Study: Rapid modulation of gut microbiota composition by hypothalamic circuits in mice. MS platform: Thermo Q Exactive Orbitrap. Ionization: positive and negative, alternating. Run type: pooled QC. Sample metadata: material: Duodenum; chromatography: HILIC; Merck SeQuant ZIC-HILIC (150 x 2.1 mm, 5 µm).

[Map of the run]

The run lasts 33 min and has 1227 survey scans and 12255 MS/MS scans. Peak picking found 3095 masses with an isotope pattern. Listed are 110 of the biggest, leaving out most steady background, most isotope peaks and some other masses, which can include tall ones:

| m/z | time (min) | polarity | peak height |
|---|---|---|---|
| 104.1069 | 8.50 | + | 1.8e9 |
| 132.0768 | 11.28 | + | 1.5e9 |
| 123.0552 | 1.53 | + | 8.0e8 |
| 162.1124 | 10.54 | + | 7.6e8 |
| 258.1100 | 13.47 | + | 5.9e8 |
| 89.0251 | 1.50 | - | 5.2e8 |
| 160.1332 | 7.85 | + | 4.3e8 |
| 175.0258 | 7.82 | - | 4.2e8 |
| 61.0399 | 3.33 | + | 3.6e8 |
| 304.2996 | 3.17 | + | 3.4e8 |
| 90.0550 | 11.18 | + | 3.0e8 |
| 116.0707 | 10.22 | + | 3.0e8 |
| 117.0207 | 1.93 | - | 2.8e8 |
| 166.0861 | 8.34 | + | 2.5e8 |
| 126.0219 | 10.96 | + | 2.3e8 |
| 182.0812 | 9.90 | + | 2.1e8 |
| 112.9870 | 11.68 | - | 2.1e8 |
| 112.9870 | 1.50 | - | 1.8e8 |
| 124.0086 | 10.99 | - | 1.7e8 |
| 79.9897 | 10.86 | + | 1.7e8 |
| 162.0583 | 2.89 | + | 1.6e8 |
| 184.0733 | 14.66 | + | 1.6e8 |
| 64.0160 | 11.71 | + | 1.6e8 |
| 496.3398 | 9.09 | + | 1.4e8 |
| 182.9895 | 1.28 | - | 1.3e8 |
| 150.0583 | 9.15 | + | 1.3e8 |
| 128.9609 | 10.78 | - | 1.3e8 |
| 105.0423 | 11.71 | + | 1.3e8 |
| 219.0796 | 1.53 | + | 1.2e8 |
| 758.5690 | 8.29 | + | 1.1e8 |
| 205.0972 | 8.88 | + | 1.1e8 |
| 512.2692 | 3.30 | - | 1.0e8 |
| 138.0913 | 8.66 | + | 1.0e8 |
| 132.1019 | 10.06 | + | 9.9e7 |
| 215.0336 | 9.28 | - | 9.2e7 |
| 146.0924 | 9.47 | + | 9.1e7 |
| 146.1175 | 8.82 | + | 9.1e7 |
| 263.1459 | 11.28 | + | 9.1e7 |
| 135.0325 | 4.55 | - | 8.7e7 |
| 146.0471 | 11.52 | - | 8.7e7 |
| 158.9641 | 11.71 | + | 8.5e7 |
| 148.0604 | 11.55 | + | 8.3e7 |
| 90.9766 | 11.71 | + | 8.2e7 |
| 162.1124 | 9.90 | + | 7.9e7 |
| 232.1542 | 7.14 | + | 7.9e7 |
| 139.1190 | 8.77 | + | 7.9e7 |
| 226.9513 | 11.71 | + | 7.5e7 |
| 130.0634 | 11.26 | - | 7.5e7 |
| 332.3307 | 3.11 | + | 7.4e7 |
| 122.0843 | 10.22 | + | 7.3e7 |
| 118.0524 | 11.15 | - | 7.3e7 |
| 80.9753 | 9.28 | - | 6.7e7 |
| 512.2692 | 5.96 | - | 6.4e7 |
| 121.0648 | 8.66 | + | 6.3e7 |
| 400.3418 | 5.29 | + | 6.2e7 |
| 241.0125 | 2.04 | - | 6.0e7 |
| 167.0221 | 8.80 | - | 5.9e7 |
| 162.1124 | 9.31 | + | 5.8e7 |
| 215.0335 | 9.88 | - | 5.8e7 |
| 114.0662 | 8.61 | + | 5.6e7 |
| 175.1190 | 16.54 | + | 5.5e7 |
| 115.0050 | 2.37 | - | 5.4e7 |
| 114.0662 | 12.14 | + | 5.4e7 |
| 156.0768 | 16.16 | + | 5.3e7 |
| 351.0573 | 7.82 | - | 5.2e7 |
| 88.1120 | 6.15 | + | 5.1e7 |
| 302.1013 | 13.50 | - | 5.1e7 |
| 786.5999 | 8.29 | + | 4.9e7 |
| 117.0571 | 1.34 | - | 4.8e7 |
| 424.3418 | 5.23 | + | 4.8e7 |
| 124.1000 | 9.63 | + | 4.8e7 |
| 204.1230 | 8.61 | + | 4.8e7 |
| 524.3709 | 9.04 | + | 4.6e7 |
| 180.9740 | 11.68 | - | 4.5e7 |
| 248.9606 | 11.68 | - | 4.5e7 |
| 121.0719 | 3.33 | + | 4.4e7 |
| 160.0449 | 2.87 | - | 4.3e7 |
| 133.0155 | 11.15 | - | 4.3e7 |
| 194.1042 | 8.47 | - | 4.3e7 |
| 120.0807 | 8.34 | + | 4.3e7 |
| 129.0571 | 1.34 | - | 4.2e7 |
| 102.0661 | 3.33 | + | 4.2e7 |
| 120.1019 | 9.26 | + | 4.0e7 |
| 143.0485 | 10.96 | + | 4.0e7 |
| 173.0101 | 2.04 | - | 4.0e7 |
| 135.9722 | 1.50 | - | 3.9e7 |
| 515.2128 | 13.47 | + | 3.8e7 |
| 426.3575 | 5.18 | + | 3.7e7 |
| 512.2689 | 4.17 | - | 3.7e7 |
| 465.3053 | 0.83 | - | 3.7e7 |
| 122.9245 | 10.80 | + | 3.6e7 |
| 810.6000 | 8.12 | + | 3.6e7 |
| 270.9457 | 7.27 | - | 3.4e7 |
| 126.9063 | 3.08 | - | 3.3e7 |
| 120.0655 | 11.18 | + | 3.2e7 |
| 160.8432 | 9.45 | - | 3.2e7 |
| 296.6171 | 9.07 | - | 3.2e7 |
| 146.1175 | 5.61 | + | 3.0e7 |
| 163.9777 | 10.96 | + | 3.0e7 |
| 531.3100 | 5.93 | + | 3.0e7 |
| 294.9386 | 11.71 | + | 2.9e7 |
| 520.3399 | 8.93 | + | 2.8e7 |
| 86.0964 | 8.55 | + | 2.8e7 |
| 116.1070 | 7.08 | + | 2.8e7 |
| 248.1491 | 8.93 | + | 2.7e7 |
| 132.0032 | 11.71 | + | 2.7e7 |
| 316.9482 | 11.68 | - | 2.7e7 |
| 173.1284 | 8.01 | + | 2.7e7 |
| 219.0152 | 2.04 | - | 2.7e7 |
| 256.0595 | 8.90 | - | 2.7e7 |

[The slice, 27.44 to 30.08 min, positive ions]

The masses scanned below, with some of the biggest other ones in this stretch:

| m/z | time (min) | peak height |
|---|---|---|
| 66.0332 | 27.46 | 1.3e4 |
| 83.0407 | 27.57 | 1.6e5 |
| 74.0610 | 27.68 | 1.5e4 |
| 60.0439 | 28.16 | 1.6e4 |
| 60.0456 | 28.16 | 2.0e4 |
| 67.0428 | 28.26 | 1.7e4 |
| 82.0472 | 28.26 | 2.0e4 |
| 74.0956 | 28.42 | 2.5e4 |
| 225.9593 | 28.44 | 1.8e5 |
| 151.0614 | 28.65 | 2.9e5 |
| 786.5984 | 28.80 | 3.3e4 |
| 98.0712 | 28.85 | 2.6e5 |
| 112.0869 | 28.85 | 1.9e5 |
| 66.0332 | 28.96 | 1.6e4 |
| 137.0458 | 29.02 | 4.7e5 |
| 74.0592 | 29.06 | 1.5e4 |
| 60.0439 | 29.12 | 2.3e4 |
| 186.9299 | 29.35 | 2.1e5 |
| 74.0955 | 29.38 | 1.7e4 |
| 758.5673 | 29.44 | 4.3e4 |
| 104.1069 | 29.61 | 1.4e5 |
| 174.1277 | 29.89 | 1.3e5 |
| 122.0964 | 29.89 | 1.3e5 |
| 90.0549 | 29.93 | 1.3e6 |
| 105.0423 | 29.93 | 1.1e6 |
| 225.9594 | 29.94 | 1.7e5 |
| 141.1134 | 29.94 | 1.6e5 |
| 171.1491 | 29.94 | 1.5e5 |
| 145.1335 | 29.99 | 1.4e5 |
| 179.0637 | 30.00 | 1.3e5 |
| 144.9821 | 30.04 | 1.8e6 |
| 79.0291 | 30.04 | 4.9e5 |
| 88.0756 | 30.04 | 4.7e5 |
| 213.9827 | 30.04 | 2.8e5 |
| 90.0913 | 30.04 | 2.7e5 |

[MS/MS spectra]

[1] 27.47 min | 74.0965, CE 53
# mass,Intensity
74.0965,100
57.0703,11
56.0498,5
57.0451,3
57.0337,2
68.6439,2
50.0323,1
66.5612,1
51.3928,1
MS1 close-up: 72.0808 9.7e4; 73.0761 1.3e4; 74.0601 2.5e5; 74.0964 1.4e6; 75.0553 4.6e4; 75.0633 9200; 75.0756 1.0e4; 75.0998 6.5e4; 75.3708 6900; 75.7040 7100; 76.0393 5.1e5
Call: Composition C4H12N+; not identified further.

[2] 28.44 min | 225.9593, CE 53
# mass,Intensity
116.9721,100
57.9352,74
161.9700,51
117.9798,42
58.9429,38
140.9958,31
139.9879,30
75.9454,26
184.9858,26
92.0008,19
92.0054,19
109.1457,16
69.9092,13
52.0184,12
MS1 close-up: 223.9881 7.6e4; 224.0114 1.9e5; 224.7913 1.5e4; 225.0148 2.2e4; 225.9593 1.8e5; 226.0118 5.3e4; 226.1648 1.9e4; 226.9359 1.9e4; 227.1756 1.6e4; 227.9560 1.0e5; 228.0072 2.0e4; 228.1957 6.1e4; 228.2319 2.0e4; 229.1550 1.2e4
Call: Likely inorganic or metal-containing ion. Confidence 0.80.

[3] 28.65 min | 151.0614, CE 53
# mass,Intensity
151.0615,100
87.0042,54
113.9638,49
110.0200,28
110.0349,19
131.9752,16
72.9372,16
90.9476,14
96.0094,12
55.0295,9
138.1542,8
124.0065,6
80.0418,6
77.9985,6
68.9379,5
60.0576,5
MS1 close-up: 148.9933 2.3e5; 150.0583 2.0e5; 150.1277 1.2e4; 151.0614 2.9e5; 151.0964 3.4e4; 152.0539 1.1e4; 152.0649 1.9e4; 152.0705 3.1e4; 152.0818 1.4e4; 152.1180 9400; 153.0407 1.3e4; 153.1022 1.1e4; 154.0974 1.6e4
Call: Composition C6H7N4O+; not identified further. This scan alone may not settle the call. Some main peaks are unassigned, so the spectrum may be mixed.

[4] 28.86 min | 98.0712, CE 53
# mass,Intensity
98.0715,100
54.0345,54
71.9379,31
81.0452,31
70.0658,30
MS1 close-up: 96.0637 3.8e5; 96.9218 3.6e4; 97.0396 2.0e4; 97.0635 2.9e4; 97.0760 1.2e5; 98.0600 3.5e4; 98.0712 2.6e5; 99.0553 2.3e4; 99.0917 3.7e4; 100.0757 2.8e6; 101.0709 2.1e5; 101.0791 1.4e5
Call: Likely formula C4H7N3 ([M+H]+, ion C4H8N3+). Confidence 0.82.
Peak formulas, by exact mass:
98.0715 C4H8N3+ precursor
81.0452 C4H5N2+ (loss of NH3)
54.0345 C3H4N+ (loss of CH4N2)

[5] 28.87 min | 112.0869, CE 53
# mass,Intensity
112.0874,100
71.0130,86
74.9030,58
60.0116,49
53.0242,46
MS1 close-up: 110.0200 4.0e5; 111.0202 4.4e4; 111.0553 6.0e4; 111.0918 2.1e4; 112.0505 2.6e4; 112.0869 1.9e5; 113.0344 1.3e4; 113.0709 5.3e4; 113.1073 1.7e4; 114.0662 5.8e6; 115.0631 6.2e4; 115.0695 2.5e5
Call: Tentative composition C5H10N3+. Some main peaks are unassigned, so the spectrum may be mixed.

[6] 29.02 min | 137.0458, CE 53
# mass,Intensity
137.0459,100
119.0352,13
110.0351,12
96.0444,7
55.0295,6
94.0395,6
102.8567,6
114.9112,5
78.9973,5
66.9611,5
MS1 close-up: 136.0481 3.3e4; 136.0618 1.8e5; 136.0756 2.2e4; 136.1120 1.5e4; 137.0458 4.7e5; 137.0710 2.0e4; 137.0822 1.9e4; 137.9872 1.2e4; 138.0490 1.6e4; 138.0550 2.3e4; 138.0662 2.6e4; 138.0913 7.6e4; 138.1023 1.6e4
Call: Likely Hypoxanthine, Oc1ncnc2nc[nH]c12 (C5H4N4O, [M+H]+). Confidence 0.73. Class: Imidazopyrimidines.
Possible structures for C5H4N4O [M+H]+ (probability):
Hypoxanthine, Oc1ncnc2nc[nH]c12 0.73
Allopurinol, Oc1ncnc2n[nH]cc12 0.05
something else 0.22
Peak formulas, by exact mass:
137.0459 C5H5N4O+ precursor
119.0352 C5H3N4+ (loss of H2O)
110.0351 C4H4N3O+ (loss of HCN)
94.0395 C4H4N3+ (loss of HNCO)
55.0295 C2H3N2+ (loss of C3H2N2O)

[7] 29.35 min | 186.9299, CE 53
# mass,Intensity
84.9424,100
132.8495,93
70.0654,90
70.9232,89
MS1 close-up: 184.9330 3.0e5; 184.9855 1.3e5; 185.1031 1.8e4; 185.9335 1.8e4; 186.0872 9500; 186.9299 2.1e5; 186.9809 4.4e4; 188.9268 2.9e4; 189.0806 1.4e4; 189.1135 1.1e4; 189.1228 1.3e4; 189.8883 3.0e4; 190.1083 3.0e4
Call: Likely inorganic or metal-containing ion. Confidence 0.65.

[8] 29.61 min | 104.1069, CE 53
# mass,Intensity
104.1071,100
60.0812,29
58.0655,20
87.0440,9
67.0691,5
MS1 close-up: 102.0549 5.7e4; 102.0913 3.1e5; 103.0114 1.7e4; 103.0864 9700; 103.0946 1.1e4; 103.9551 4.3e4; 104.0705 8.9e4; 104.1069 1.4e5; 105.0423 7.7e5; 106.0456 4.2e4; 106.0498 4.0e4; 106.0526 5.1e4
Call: Tentatively Choline, C[N+](C)(C)CCO or a related isomer (C5H14NO, [M]+). Confidence 0.60. Class: Organonitrogen compounds.
Possible structures for C5H14NO [M]+ (probability):
Choline, C[N+](C)(C)CCO 0.45
something else 0.55
Peak formulas, by exact mass:
104.1071 C5H14NO+ precursor
60.0812 C3H10N+ (loss of C2H4O)
58.0655 C3H8N+ (loss of C2H6O)

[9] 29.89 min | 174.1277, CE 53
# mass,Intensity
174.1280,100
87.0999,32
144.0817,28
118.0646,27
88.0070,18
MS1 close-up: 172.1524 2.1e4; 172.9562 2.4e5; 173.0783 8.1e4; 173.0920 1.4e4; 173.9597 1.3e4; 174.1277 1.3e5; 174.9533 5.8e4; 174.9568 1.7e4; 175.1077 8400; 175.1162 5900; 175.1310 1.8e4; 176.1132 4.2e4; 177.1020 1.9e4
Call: Composition C12H16N+; not identified further. Confidence 0.91.
Possible structures for C12H15N [M+H]+ (probability):
3-ethenyl-2-methylidene-4-(2-methylprop-1-enyl)-1H-pyridine, C=CC1=C(C=C(C)C)C=CNC1=C 0.07
2,5,7-trimethyl-6,7-dihydroquinoline, CC1=c2ccc(C)nc2=CC(C)C1 0.05
something else 0.88
Peak formulas, by exact mass:
174.1280 C12H16N+ precursor
144.0817 C10H10N+ (loss of C2H6)
118.0646 C8H8N+ (loss of C4H8)

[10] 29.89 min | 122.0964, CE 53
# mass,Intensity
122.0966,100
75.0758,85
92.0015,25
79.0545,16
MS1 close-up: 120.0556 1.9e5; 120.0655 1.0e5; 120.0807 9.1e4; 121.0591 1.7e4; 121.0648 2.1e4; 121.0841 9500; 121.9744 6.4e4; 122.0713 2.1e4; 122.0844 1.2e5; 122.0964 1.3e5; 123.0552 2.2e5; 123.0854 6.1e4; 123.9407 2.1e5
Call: Tentative composition C8H12N+. The spectrum may be mixed.

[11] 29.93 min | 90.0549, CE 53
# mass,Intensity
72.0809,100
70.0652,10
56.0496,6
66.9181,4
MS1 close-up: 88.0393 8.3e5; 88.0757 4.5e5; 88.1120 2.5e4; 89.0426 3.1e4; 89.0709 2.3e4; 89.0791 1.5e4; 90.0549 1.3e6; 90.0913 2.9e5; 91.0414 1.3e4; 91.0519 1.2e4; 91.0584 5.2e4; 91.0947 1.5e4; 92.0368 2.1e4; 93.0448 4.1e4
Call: Composition C3H8NO2+; not identified further. Some main peaks are unassigned, so the spectrum may be mixed.

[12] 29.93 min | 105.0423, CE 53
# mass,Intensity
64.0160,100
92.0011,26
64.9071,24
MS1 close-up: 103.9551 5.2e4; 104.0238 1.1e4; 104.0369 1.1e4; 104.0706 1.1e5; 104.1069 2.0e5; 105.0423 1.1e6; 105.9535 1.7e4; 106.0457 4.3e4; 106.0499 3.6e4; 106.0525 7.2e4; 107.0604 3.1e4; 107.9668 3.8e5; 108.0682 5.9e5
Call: Tentative composition C4H6N2Na+. Confidence 0.51.
Peak formulas, by exact mass:
64.0160 C2H3NNa+ (loss of C2H3N)

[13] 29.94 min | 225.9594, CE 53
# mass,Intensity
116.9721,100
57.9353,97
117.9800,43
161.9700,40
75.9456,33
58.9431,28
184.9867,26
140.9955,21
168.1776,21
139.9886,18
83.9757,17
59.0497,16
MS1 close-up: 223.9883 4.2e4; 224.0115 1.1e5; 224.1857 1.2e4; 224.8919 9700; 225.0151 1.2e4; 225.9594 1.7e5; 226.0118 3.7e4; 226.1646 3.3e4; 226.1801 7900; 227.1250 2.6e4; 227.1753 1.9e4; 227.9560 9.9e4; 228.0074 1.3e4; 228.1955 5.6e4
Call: Likely inorganic or metal-containing ion. Confidence 0.80.

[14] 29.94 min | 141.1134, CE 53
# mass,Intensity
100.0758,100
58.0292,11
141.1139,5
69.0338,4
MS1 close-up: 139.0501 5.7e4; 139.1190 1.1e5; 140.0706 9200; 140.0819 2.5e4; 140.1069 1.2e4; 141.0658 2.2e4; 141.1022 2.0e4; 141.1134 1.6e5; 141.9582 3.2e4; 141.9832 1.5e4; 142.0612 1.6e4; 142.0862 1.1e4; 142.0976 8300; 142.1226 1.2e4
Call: Tentative composition C6H13N4+. This scan alone may not settle the call.

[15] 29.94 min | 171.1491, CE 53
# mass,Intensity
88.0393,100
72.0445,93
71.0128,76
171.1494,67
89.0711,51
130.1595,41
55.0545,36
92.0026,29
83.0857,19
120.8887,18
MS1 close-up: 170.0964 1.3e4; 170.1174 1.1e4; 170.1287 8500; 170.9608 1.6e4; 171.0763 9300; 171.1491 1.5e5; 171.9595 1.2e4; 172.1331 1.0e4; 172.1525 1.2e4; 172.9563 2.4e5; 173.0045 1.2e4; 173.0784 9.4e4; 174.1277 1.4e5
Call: Composition C9H19N2O+; not identified further. This scan alone may not settle the call.

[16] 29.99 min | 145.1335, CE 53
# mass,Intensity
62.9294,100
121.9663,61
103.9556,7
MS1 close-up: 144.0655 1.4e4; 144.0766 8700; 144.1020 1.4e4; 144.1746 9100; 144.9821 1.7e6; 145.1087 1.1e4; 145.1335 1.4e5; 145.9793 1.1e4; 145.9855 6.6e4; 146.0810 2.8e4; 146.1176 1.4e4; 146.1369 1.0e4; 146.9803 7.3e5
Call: Composition C7H17N2O+; not identified further. This ion alone may not settle the call. Some main peaks are unassigned, so the spectrum may be mixed. The spectrum may be mixed.

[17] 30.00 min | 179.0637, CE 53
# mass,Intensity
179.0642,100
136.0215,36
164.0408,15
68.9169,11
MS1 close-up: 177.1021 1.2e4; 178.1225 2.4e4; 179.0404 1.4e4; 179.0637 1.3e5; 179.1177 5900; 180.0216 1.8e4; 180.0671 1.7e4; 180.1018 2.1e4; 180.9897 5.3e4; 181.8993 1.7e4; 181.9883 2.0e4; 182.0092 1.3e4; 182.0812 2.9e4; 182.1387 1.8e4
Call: Likely formula C9H10N2S ([M+H]+, ion C9H11N2S+). Confidence 0.71.
Peak formulas, by exact mass:
179.0642 C9H11N2S+ precursor
164.0408 C8H8N2S+•
136.0215 C7H6NS+ (loss of C2H5N)

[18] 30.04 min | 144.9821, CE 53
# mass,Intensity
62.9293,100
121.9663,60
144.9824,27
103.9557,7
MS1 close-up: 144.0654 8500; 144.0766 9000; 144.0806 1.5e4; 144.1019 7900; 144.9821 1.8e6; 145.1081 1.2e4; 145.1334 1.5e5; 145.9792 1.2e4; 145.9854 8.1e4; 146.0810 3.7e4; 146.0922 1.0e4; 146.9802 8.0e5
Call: Likely inorganic or metal-containing ion. Confidence 0.80.

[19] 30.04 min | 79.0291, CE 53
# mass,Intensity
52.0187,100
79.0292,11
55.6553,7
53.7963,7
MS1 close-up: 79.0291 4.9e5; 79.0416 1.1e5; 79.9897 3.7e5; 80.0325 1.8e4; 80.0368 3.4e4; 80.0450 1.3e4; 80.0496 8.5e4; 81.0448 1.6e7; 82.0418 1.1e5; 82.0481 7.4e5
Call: Likely formula C4H2N2 ([M+H]+, ion C4H3N2+). This scan alone may not settle the call. Confidence 0.78.
Peak formulas, by exact mass:
79.0292 C4H3N2+ precursor
52.0187 C3H2N+ (loss of HCN)

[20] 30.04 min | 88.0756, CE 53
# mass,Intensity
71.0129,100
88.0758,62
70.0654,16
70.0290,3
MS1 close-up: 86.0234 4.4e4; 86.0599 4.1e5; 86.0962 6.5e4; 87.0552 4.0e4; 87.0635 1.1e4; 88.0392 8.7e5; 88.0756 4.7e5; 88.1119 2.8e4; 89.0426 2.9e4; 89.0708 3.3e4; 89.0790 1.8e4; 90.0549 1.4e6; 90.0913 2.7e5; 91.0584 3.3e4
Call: Tentative composition C4H10NO+. This scan alone may not settle the call. The spectrum may be mixed.

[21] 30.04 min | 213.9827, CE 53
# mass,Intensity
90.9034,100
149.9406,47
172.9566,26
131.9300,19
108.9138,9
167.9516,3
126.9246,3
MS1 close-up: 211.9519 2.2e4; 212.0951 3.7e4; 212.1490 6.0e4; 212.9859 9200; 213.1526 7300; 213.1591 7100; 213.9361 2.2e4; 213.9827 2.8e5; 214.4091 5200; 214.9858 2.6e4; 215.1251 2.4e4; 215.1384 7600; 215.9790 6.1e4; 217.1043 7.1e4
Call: Likely inorganic or metal-containing ion. Confidence 0.80.

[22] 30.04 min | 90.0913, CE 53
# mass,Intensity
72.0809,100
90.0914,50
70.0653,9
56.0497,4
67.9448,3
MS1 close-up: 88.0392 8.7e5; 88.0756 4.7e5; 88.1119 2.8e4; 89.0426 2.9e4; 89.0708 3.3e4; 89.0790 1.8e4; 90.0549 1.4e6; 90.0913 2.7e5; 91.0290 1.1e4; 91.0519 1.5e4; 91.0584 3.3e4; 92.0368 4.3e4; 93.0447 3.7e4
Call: Likely Dimethylethanolamine, CN(C)CCO (C4H11NO, [M+H]+). Confidence 0.77. Class: Organonitrogen compounds. The spectrum may be mixed.
Possible structures for C4H11NO [M+H]+ (probability):
Dimethylethanolamine, CN(C)CCO 0.77
something else 0.23
Peak formulas, by exact mass:
90.0914 C4H12NO+ precursor
72.0809 C4H10N+ (loss of H2O)
56.0497 C3H6N+

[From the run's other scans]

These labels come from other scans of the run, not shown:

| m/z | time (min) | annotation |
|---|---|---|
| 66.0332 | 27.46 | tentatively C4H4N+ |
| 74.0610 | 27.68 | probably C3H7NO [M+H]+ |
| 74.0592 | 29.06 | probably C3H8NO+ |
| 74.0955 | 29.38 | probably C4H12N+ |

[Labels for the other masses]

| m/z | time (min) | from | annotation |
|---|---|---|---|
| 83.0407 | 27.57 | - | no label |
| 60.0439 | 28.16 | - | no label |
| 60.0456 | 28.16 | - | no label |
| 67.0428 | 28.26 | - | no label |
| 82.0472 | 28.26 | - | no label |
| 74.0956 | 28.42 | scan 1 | probably C4H12N+ |
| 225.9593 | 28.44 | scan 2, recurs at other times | probably an inorganic or metal-containing ion (perhaps background, or a peak's tail) |
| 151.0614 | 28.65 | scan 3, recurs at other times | probably C6H7N4O+ (the spectrum may be mixed) (perhaps background, or a peak's tail) |
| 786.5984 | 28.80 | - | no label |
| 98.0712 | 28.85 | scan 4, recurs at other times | probably C4H7N3 [M+H]+ (perhaps background, or a peak's tail) |
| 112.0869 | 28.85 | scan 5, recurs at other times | tentatively C5H10N3+ (the spectrum may be mixed) (perhaps background, or a peak's tail) |
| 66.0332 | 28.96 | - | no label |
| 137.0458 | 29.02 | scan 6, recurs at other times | likely Hypoxanthine, C5H4N4O [M+H]+ (perhaps background, or a peak's tail) |
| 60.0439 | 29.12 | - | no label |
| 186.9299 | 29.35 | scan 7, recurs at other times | probably an inorganic or metal-containing ion (perhaps background, or a peak's tail) |
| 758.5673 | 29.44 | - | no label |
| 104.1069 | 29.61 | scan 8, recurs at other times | tentatively Choline or an isomer, C5H14NO [M]+ (perhaps background, or a peak's tail) |
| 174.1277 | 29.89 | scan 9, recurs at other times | C12H16N+ (perhaps background, or a peak's tail) |
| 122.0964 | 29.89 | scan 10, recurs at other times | tentatively C8H12N+ (the spectrum may be mixed) (perhaps background, or a peak's tail) |
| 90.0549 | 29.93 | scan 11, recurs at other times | probably C3H8NO2+ (the spectrum may be mixed) (perhaps background, or a peak's tail) |
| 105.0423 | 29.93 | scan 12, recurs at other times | tentatively C4H6N2Na+ (perhaps background, or a peak's tail) |
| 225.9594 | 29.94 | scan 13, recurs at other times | probably an inorganic or metal-containing ion (perhaps background, or a peak's tail) |
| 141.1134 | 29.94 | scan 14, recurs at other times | tentatively C6H13N4+ (perhaps background, or a peak's tail) |
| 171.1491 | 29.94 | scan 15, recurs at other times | probably C9H19N2O+ (perhaps background, or a peak's tail) |
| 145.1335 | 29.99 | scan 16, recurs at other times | probably C7H17N2O+ (the spectrum may be mixed) (perhaps background, or a peak's tail) |
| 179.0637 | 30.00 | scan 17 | probably C9H10N2S [M+H]+ |
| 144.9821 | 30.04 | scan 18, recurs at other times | probably an inorganic or metal-containing ion (perhaps background, or a peak's tail) |
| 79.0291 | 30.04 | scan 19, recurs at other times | probably C4H2N2 [M+H]+ (perhaps background, or a peak's tail) |
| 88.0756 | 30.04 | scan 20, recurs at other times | tentatively C4H10NO+ (the spectrum may be mixed) (perhaps background, or a peak's tail) |
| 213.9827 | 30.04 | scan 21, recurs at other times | probably an inorganic or metal-containing ion (perhaps background, or a peak's tail) |
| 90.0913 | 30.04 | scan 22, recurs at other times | likely Dimethylethanolamine, C4H11NO [M+H]+ (the spectrum may be mixed) (perhaps background, or a peak's tail) |